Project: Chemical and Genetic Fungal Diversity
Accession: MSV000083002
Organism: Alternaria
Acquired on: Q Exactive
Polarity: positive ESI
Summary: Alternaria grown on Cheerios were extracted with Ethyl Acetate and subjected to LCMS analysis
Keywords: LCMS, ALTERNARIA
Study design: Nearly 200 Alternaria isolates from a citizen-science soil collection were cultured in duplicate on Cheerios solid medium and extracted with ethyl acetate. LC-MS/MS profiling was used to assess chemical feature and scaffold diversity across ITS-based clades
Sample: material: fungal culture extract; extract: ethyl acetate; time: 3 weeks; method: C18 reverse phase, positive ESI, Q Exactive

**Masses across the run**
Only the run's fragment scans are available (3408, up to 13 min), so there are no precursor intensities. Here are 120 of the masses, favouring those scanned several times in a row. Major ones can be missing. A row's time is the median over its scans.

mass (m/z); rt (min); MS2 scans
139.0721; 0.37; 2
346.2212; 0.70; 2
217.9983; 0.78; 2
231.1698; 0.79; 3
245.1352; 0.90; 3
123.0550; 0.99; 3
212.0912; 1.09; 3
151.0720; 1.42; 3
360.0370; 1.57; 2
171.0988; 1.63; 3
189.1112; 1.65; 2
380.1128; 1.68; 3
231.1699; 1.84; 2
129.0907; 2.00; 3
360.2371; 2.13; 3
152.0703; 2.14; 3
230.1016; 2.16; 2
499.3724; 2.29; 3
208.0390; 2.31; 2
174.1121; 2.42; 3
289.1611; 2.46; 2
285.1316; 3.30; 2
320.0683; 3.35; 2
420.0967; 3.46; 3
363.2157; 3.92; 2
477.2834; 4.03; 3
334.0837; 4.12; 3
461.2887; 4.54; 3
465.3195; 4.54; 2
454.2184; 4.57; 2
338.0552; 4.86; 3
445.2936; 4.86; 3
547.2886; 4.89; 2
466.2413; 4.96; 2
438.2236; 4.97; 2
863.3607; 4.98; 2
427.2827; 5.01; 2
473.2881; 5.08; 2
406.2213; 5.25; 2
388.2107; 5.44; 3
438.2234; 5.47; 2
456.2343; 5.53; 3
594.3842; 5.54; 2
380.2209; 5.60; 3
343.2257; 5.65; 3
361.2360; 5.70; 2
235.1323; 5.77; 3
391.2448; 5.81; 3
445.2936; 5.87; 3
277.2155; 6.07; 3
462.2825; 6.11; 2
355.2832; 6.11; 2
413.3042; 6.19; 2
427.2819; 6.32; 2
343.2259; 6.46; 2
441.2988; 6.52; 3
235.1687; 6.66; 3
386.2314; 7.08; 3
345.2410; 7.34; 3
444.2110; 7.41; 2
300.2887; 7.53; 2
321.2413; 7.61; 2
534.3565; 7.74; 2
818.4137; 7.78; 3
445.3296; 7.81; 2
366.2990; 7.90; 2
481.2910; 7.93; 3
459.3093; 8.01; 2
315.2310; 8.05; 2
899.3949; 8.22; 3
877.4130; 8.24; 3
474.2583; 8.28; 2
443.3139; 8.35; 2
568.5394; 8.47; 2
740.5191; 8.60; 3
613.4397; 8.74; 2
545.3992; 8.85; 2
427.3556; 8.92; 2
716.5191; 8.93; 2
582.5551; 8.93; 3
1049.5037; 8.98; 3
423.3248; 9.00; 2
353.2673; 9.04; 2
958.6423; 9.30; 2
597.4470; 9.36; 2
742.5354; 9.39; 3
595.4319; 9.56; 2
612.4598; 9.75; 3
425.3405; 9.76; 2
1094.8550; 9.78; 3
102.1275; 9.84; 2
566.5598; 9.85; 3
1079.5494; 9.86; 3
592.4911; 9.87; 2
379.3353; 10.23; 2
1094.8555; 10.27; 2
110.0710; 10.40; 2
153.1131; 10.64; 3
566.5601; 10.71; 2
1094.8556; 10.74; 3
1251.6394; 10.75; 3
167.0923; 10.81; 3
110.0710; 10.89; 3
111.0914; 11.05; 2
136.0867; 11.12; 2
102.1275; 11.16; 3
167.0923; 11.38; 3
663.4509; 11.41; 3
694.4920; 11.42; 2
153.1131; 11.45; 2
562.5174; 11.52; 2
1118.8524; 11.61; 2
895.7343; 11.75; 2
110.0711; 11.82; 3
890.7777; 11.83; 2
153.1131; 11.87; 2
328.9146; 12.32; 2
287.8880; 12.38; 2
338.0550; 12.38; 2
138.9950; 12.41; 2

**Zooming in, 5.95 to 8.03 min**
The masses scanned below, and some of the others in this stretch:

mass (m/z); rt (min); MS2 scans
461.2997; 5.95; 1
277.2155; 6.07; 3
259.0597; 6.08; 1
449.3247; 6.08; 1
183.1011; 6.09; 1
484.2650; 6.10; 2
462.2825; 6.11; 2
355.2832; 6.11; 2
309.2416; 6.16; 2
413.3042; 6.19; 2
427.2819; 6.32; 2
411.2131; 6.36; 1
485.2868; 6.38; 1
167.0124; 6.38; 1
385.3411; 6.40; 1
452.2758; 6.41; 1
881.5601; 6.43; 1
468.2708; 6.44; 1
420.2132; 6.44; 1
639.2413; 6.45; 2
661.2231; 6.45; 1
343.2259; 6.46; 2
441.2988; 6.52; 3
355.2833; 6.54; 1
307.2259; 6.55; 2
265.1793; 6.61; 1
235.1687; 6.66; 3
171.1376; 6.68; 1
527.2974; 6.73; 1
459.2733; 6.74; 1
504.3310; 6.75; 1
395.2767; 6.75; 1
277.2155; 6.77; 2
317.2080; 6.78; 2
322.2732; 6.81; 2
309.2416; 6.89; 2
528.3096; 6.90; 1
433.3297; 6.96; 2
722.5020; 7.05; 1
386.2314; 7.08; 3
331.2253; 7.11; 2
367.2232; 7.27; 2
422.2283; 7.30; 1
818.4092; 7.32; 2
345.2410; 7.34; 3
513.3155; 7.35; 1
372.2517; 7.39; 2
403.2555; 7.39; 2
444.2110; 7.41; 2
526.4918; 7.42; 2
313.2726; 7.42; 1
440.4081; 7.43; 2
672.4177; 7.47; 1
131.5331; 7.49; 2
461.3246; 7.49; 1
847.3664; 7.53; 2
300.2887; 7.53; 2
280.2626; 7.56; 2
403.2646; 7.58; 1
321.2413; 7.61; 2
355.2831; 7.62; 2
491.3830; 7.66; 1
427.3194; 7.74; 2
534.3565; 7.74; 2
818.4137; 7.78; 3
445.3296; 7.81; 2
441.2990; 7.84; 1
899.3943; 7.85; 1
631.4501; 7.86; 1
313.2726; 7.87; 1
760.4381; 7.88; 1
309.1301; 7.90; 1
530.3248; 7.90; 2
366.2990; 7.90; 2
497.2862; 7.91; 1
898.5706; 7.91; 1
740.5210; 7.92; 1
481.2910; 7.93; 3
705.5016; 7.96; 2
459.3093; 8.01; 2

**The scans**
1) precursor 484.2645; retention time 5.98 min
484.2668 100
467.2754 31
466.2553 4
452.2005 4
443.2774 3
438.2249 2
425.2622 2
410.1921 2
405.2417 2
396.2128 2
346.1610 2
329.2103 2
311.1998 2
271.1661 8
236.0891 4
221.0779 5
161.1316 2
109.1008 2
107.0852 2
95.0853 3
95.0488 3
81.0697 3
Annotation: Ion formula probably C26H39NNaO6+. This scan alone may not settle the call.

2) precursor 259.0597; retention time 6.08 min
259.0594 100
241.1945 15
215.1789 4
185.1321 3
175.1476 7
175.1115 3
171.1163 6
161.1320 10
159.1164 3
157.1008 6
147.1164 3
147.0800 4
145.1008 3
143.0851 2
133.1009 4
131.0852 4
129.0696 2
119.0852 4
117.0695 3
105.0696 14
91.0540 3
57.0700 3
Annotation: By mass alone: 129.0696 C10H9+, 117.0695 C9H9+, 105.0696 C8H9+, 91.0540 C7H7+, 57.0700 C4H9+. Formula: undetermined. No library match.

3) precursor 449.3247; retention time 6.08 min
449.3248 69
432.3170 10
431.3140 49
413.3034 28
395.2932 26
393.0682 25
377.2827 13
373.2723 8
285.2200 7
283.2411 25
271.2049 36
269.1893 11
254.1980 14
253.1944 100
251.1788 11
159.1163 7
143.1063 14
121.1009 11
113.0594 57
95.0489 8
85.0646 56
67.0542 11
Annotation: Ion formula probably C27H45O5+.
Assigned peaks:
  449.3248 = C27H45O5+ precursor
  431.3140 = C27H43O4+ (H2O lost)
  413.3034 = C27H41O3+ (2 H2O lost)
  395.2932 = C27H39O2+ (3 H2O lost)
  377.2827 = C27H37O+
  373.2723 = C24H37O3+ (C3H8O2 lost)
  285.2200 = C20H29O+
  283.2411 = C21H31+
  271.2049 = C19H27O+
  159.1163 = C12H15+
  143.1063 = C8H15O2+
  121.1009 = C9H13+
  113.0594 = C6H9O2+
  95.0489 = C6H7O+
  85.0646 = C5H9O+
  67.0542 = C5H7+

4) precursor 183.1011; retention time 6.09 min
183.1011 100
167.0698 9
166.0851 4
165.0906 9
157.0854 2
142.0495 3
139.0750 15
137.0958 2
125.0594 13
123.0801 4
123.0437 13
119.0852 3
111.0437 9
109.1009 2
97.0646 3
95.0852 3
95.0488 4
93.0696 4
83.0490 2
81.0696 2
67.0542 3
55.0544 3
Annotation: Likely formula C10H14O3 ([M+H]+, ion C10H15O3+).
Assigned peaks:
  183.1011 = C10H15O3+ precursor
  167.0698 = C9H11O3+ (CH4 lost)
  165.0906 = C10H13O2+ (H2O lost)
  157.0854 = C8H13O3+ (C2H2 lost)
  139.0750 = C8H11O2+ (C2H4O lost)
  137.0958 = C9H13O+ (CH2O2 lost)
  125.0594 = C7H9O2+ (C3H6O lost)
  123.0801 = C8H11O+ (C2H4O2 lost)
  123.0437 = C7H7O2+ (C3H8O lost)
  119.0852 = C9H11+ (CH2O2 + H2O lost)
  111.0437 = C6H7O2+ (C4H8O lost)
  109.1009 = C8H13+ (C2H2O3 lost)
  97.0646 = C6H9O+ (C4H6O2 lost)
  95.0852 = C7H11+ (C3H4O3 lost)
  95.0488 = C6H7O+ (C4H8O2 lost)
  93.0696 = C7H9+ (C3H6O3 lost)
  83.0490 = C5H7O+
  81.0696 = C6H9+
  67.0542 = C5H7+
  55.0544 = C4H7+

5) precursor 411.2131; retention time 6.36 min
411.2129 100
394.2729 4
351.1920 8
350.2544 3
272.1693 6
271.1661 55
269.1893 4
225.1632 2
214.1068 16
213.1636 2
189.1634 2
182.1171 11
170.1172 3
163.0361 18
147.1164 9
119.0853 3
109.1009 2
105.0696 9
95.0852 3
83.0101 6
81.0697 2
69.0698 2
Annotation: Likely formula C23H32O5 ([M+Na]+, ion C23H32NaO5+).
Candidates for C23H32O5 [M+Na]+, with the chance of each:
  11% Tricycloalternarene b, CC(=O)OCC(C)=CCCC(C)C1=CCC2(C)OC3=C(CC12)C(=O)C(O)CC3
  89% something else
Assigned peaks:
  411.2129 = C23H32NaO5+ precursor
  351.1920 = C21H28NaO3+ (C2H4O2 lost)
  271.1661 = C16H24NaO2+
  269.1893 = C19H25O+
  225.1632 = C17H21+
  213.1636 = C16H21+
  163.0361 = C7H8NaO3+
  147.1164 = C11H15+
  119.0853 = C9H11+
  105.0696 = C8H9+
  95.0852 = C7H11+
  83.0101 = C2H4NaO2+
  69.0698 = C5H9+

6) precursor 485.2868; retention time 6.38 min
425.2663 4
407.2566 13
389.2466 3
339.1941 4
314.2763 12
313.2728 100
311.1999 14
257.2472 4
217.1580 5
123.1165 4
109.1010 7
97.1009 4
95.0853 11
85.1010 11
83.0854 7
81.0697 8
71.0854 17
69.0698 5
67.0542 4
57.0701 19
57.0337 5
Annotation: Tentatively the lipid LPG 16:0 (C22H45O9P, [M+H]+).
Assigned peaks:
  425.2663 = C20H42O7P+ (C2H4O2 lost)
  313.2728 = C19H37O3+
  217.1580 = C15H21O+
  123.1165 = C9H15+
  109.1010 = C8H13+
  97.1009 = C7H13+
  95.0853 = C7H11+
  85.1010 = C6H13+
  83.0854 = C6H11+
  81.0697 = C6H9+
  71.0854 = C5H11+
  69.0698 = C5H9+
  67.0542 = C5H7+
  57.0701 = C4H9+
  57.0337 = C3H5O+

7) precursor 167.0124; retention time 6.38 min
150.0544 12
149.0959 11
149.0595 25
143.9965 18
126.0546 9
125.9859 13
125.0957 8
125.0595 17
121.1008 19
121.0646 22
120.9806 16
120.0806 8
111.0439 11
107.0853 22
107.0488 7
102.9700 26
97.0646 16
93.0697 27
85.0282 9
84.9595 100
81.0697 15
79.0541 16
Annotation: Likely inorganic or metal-containing ion. This scan alone may not settle the call.

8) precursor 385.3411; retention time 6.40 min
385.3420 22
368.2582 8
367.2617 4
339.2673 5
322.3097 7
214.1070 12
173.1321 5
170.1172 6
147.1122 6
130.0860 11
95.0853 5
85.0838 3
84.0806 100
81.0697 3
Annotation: [M+H]+ of C22H44N2O3; probably Ornithine-C17:0, CCCCCCCCCCCCCCCCC(=O)NC(CCCN)C(=O)O or a near isomer. Likely class: Carboxylic acids and derivatives.
Assigned peaks:
  385.3420 = C22H45N2O3+ precursor
  322.3097 = C21H40NO+ (CH5NO2 lost)
  173.1321 = C13H17+
  170.1172 = C9H16NO2+
  147.1122 = C6H15N2O2+
  130.0860 = C6H12NO2+
  95.0853 = C7H11+
  84.0806 = C5H10N+

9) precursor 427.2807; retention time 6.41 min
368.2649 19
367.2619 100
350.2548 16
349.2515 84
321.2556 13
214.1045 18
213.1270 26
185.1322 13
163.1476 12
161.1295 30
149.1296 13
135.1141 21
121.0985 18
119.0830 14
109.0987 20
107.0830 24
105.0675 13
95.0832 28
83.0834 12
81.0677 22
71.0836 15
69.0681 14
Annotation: By mass alone: 163.1476 C12H19+. Formula candidates: C25H40NaO4+ 0.14. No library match.

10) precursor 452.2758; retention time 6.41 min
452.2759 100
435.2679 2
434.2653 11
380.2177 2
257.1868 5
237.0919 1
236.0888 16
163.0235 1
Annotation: Tentatively Antibiotic PF 1052, CCC(C)C1C(=O)C(=C(O)C2C3C(C)CC(C)CC3C=CC2C2(C)OC2C)C(=O)N1C or a related isomer (C26H39NO4, [M+Na]+). Likely class: Pyrrolidines.
Assigned peaks:
  452.2759 = C26H39NNaO4+ precursor
  434.2653 = C26H37NNaO3+ (H2O lost)
  380.2177 = C22H31NNaO3+ (C4H8O lost)
  257.1868 = C16H26NaO+
  236.0888 = C10H15NNaO4+

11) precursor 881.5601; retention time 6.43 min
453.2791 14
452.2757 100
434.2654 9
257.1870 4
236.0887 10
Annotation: Comes out with scan 10, and together they fit one molecule, C26H39NO4, as [M+Na]+ there and [2M+Na]+ here. Tentatively Antibiotic PF 1052, CCC(C)C1C(=O)C(=C(O)C2C3C(C)CC(C)CC3C=CC2C2(C)OC2C)C(=O)N1C or a related isomer (C26H39NO4, [2M+Na]+). This ion alone may not settle the call.
Assigned peaks:
  452.2757 = C26H39NNaO4+
  434.2654 = C26H37NNaO3+
  236.0887 = C10H15NNaO4+

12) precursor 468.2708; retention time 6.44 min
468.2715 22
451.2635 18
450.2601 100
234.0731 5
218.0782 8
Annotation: Likely formula C26H39NO5 ([M+Na]+, ion C26H39NNaO5+).
Assigned peaks:
  468.2715 = C26H39NNaO5+ precursor
  450.2601 = C26H37NNaO4+ (H2O lost)
  234.0731 = C10H13NNaO4+
  218.0782 = C10H13NNaO3+

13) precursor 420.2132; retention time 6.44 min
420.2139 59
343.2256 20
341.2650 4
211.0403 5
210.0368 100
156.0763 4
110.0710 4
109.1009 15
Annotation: Ion formula probably C24H31NNaO4+. May be an in-source fragment. Some main peaks are unassigned, so the spectrum may be mixed.

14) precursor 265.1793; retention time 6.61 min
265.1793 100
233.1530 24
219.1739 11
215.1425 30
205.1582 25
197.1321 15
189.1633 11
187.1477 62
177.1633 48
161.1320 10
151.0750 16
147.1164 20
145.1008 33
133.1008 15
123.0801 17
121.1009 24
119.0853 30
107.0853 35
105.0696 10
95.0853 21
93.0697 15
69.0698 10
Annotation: Level 3: related to the [M+H-2H2O]+ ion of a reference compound, COC(=O)C1=CC(O)C23OOC1CC2(C)CCC3C(C)C, with +H4 (+4.0313 Da). That gives C16H25O3+. The link is tentative.
Assigned peaks:
  265.1793 = C16H25O3+ precursor
  233.1530 = C15H21O2+ (CH4O lost)
  215.1425 = C15H19O+
  205.1582 = C14H21O+ (C2H4O2 lost)
  187.1477 = C14H19+ (C2H6O3 lost)
  177.1633 = C13H21+ (C3H4O3 lost)
  161.1320 = C12H17+
  151.0750 = C9H11O2+
  147.1164 = C11H15+
  145.1008 = C11H13+
  133.1008 = C10H13+
  123.0801 = C8H11O+
  121.1009 = C9H13+
  119.0853 = C9H11+
  107.0853 = C8H11+
  105.0696 = C8H9+
  95.0853 = C7H11+
  93.0697 = C7H9+

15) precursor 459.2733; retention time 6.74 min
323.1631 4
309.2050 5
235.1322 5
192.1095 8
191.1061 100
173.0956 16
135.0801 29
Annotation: Likely CCCCOCCOCC(O)COc1ccc(C(C)(C)c2ccc(OCC3CO3)cc2)cc1 (C27H38O6, [M+H]+). Likely class: Benzene and substituted derivatives.
Candidates for C27H38O6 [M+H]+, with the chance of each:
  71% CCCCOCCOCC(O)COc1ccc(C(C)(C)c2ccc(OCC3CO3)cc2)cc1
  29% something else
Assigned peaks:
  309.2050 = C18H29O4+ (piece *C(C)(C)c1ccc(OCC(O)COCCOCCCC)cc1)
  235.1322 = C14H19O3+
  191.1061 = C12H15O2+ (piece *C(C)(C)c1ccc(OCC2CO2)cc1)
  173.0956 = C12H13O+
  135.0801 = C9H11O+

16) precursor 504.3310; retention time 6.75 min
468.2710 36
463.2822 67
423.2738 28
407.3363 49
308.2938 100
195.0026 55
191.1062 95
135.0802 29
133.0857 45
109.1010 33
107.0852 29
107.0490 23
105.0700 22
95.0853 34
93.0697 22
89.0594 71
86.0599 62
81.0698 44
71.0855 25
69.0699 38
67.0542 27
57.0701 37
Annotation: Ion formula probably C29H46NO6+. This scan alone may not settle the call.
Assigned peaks:
  423.2738 = C24H39O6+ (C5H7N lost)
  308.2938 = C20H38NO+
  191.1062 = C12H15O2+
  135.0802 = C9H11O+
  109.1010 = C8H13+
  107.0852 = C8H11+
  107.0490 = C7H7O+
  105.0700 = C8H9+
  95.0853 = C7H11+
  93.0697 = C7H9+
  86.0599 = C4H8NO+
  81.0698 = C6H9+
  71.0855 = C5H11+
  69.0699 = C5H9+
  67.0542 = C5H7+
  57.0701 = C4H9+

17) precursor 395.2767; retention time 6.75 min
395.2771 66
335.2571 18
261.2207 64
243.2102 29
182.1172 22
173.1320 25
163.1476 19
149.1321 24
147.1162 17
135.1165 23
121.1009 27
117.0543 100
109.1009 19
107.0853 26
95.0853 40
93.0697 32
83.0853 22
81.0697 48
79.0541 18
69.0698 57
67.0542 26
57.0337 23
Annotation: Likely formula C23H38O5 ([M+H]+, ion C23H39O5+).
Assigned peaks:
  395.2771 = C23H39O5+ precursor
  335.2571 = C21H35O3+ (C2H4O2 lost)
  261.2207 = C18H29O+
  243.2102 = C18H27+
  173.1320 = C13H17+
  163.1476 = C12H19+
  149.1321 = C11H17+
  147.1162 = C11H15+
  135.1165 = C10H15+
  121.1009 = C9H13+
  117.0543 = C5H9O3+
  109.1009 = C8H13+
  107.0853 = C8H11+
  95.0853 = C7H11+
  93.0697 = C7H9+
  83.0853 = C6H11+
  81.0697 = C6H9+
  79.0541 = C6H7+
  69.0698 = C5H9+
  67.0542 = C5H7+
  57.0337 = C3H5O+

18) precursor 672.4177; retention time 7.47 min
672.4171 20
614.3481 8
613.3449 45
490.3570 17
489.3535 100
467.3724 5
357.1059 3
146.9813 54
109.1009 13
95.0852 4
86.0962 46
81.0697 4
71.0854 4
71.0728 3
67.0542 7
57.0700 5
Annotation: Lipid PC 25:1;O (C33H64NO9P, [M+Na]+); chains and positions are not fixed.
Assigned peaks:
  672.4171 = C33H64NNaO9P+ precursor
  613.3449 = C30H55NaO9P+ (C3H9N lost)
  489.3535 = C28H50NaO5+
  467.3724 = C28H51O5+
  146.9813 = C2H5NaO4P+
  109.1009 = C8H13+
  95.0852 = C7H11+
  86.0962 = C5H12N+
  67.0542 = C5H7+
  57.0700 = C4H9+

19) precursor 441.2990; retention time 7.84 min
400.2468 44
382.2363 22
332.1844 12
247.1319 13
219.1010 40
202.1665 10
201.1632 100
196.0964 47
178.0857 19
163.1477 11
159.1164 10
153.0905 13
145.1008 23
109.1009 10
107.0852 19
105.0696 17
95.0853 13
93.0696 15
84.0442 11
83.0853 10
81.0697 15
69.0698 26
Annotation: Composition C28H41O4+; not identified further. This scan alone may not settle the call.
Assigned peaks:
  247.1319 = C15H19O3+
  219.1010 = C13H15O3+
  201.1632 = C15H21+
  163.1477 = C12H19+
  159.1164 = C12H15+
  153.0905 = C9H13O2+
  145.1008 = C11H13+
  109.1009 = C8H13+
  107.0852 = C8H11+
  105.0696 = C8H9+
  95.0853 = C7H11+
  93.0696 = C7H9+
  83.0853 = C6H11+
  81.0697 = C6H9+
  69.0698 = C5H9+

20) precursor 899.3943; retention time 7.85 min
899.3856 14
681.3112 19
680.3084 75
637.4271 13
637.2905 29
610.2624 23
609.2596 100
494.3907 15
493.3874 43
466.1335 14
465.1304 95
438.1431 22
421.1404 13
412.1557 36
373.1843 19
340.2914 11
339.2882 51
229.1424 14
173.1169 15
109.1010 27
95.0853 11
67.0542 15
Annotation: By mass alone: 173.1169 C9H17O3+, 109.1010 C8H13+, 95.0853 C7H11+, 67.0542 C5H7+. Formula: undetermined. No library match.

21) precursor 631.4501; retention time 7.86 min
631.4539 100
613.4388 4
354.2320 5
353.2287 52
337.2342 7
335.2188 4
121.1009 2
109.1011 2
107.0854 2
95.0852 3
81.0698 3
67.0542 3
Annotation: Ion formula probably C36H64NaO7+. This scan alone may not settle the call.
Assigned peaks:
  631.4539 = C36H64NaO7+ precursor
  353.2287 = C18H34NaO5+
  337.2342 = C18H34NaO4+
  335.2188 = C18H32NaO4+
  95.0852 = C7H11+
  81.0698 = C6H9+
  67.0542 = C5H7+

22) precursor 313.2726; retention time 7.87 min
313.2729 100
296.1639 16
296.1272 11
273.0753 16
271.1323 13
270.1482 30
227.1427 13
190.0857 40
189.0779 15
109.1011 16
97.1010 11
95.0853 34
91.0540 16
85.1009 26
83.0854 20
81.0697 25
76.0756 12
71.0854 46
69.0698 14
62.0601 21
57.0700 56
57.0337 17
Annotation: Tentatively the lipid MG 16:0 (C19H38O4, [M+H-H2O]+).
Assigned peaks:
  313.2729 = C19H37O3+ precursor
  109.1011 = C8H13+
  97.1010 = C7H13+
  95.0853 = C7H11+
  91.0540 = C7H7+
  85.1009 = C6H13+
  83.0854 = C6H11+
  81.0697 = C6H9+
  71.0854 = C5H11+
  69.0698 = C5H9+
  57.0700 = C4H9+
  57.0337 = C3H5O+

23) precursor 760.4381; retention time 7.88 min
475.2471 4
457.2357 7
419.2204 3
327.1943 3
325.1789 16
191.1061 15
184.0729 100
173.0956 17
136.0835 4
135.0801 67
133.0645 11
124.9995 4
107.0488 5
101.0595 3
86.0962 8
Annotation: By mass alone: 135.0801 C9H11O+, 107.0488 C7H7O+, 86.0962 C5H12N+. Formula: undetermined. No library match.

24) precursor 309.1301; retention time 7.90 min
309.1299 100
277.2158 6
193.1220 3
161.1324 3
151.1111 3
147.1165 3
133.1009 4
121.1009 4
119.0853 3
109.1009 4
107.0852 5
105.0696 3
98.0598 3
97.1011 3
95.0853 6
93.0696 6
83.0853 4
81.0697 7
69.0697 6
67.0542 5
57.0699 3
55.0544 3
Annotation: Likely formula C14H22O6 ([M+Na]+, ion C14H22NaO6+).
Assigned peaks:
  309.1299 = C14H22NaO6+ precursor
  193.1220 = C12H17O2+
  161.1324 = C12H17+
  151.1111 = C10H15O+
  147.1165 = C11H15+
  133.1009 = C10H13+
  121.1009 = C9H13+
  119.0853 = C9H11+
  109.1009 = C8H13+
  107.0852 = C8H11+
  105.0696 = C8H9+
  97.1011 = C7H13+
  95.0853 = C7H11+
  93.0696 = C7H9+
  83.0853 = C6H11+
  81.0697 = C6H9+
  69.0697 = C5H9+
  67.0542 = C5H7+
  57.0699 = C4H9+
  55.0544 = C4H7+

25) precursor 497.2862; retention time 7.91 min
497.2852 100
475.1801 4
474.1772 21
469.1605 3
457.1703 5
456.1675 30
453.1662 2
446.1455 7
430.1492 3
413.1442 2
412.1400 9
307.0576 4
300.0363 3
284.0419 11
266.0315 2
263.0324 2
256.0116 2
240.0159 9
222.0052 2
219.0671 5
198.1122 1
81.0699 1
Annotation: Composition C28H42NaO6+; not identified further. This ion alone may not settle the call.

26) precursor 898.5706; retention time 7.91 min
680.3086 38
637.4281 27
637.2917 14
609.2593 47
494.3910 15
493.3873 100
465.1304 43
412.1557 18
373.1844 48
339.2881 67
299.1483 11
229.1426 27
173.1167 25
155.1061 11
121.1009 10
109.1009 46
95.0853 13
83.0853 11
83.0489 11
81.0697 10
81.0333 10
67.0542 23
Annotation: By mass alone: 173.1167 C9H17O3+, 155.1061 C9H15O2+, 121.1009 C9H13+, 109.1009 C8H13+, 95.0853 C7H11+, 83.0853 C6H11+, 83.0489 C5H7O+, 81.0697 C6H9+, 81.0333 C5H5O+, 67.0542 C5H7+. Formula: undetermined. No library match.

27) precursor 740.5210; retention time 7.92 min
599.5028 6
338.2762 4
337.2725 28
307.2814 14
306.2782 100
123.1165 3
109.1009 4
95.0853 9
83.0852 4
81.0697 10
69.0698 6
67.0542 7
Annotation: Likely formula C41H74NO8P ([M+H]+, ion C41H75NO8P+).
Assigned peaks:
  599.5028 = C39H67O4+
  337.2725 = C21H37O3+
  306.2782 = C20H36NO+
  109.1009 = C8H13+
  95.0853 = C7H11+
  83.0852 = C6H11+
  81.0697 = C6H9+
  69.0698 = C5H9+
  67.0542 = C5H7+

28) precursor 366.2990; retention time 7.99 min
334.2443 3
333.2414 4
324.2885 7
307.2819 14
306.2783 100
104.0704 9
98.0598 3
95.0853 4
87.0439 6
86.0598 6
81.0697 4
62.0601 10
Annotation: Likely formula C22H39NO3 ([M+H]+, ion C22H40NO3+). Likely class: Fatty Acyls.
Candidates for C22H39NO3 [M+H]+, with the chance of each:
  22% CCCCCC=CCC=CCCCCCCCC(=O)NCCOC(C)=O (in silico)
  78% something else
Assigned peaks:
  324.2885 = C20H38NO2+ (C2H2O lost)
  306.2783 = C20H36NO+ (C2H4O2 lost)
  104.0704 = C4H10NO2+
  95.0853 = C7H11+
  87.0439 = C4H7O2+
  86.0598 = C4H8NO+
  62.0601 = C2H8NO+

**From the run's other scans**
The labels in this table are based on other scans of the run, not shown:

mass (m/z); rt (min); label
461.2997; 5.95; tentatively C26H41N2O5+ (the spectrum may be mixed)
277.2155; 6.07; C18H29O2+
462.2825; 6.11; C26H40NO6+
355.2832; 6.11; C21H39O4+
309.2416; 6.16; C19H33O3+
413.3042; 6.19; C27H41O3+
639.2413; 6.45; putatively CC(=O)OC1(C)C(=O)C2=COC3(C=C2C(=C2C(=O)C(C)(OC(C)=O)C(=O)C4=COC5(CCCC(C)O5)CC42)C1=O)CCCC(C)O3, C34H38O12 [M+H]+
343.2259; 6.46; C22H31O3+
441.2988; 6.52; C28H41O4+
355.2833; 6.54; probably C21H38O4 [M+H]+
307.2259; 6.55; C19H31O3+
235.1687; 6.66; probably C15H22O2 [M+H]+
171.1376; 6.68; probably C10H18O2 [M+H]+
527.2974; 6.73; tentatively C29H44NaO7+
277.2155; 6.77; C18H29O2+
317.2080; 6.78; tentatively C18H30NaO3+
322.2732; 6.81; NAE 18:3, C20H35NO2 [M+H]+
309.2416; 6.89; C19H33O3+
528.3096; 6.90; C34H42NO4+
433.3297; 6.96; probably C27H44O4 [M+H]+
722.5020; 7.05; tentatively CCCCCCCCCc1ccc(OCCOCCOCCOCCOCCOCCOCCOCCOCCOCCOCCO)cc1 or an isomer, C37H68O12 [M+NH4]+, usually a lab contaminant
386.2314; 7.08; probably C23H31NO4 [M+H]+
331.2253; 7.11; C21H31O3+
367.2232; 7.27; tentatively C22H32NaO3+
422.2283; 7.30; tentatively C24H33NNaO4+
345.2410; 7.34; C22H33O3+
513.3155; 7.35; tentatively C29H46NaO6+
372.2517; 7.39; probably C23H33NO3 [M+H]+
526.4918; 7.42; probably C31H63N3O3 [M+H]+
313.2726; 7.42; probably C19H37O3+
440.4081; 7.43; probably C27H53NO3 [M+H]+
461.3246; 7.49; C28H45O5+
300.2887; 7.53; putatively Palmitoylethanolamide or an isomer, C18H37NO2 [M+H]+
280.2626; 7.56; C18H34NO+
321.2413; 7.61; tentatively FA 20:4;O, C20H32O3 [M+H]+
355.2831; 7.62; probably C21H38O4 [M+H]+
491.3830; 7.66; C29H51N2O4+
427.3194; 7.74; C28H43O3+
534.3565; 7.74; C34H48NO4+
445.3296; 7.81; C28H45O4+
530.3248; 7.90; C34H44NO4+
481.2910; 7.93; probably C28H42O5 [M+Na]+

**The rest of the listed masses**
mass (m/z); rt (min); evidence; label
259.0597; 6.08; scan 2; unassigned
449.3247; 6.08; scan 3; tentatively C27H45O5+
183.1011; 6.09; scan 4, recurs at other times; probably C10H14O3 [M+H]+ (perhaps background, or a peak's tail)
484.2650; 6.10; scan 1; tentatively C26H39NNaO6+
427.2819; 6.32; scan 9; unassigned
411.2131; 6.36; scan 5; probably C23H32O5 [M+Na]+
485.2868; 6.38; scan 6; tentatively LPG 16:0, C22H45O9P [M+H]+
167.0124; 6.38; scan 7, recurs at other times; probably an inorganic or metal-containing ion (perhaps background, or a peak's tail)
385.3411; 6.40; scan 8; likely Ornithine-C17:0 or an isomer, C22H44N2O3 [M+H]+
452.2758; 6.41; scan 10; tentatively Antibiotic PF 1052 or an isomer, C26H39NO4 [M+Na]+
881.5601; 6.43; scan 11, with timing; probably [2M+Na]+ of the molecule that gives 452.2758 (tentatively Antibiotic PF 1052 or an isomer)
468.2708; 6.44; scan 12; probably C26H39NO5 [M+Na]+
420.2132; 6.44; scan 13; tentatively C24H31NNaO4+ (the spectrum may be mixed)
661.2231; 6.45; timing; probably [M+Na]+ of the molecule that gives 639.2413 (C34H38O12)
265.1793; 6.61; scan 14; C16H25O3+
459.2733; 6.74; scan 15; likely CCCCOCCOCC(O)COc1ccc(C(C)(C)c2ccc(OCC3CO3)cc2)cc1, C27H38O6 [M+H]+, usually a lab contaminant
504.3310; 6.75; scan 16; tentatively C29H46NO6+
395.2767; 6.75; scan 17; probably C23H38O5 [M+H]+
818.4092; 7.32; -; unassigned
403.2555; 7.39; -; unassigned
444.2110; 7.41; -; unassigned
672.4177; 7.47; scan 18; PC 25:1;O, C33H64NO9P [M+Na]+
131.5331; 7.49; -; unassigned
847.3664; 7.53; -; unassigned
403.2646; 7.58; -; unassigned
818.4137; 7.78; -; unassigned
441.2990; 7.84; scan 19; probably C28H41O4+
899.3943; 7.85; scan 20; unassigned
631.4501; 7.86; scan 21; tentatively C36H64NaO7+
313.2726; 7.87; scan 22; tentatively MG 16:0, C19H38O4 [M+H-H2O]+
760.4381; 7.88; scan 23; unassigned
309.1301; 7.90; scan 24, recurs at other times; probably C14H22O6 [M+Na]+ (perhaps background, or a peak's tail)
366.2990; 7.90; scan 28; probably C22H39NO3 [M+H]+
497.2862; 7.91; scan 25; probably C28H42NaO6+
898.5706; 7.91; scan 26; unassigned
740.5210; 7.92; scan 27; probably C41H74NO8P [M+H]+
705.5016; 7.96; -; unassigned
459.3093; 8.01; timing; probably [M+H]+ of the molecule that gives 481.2910 (C28H42O5)

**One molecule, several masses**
- At 6.41 min, 2 masses probably come from one molecule, tentatively Antibiotic PF 1052 or an isomer (C26H39NO4): 452.2758 [M+Na]+ and 881.5601 [2M+Na]+.
- At 6.45 min, 2 masses probably come from one molecule, putatively CC(=O)OC1(C)C(=O)C2=COC3(C=C2C(=C2C(=O)C(C)(OC(C)=O)C(=O)C4=COC5(CCCC(C)O5)CC42)C1=O)CCCC(C)O3 (C34H38O12): 639.2413 [M+H]+ and 661.2231 [M+Na]+.
- At 7.93 min, 2 masses probably come from one molecule, C28H42O5: 481.2910 [M+Na]+ and 459.3093 [M+H]+.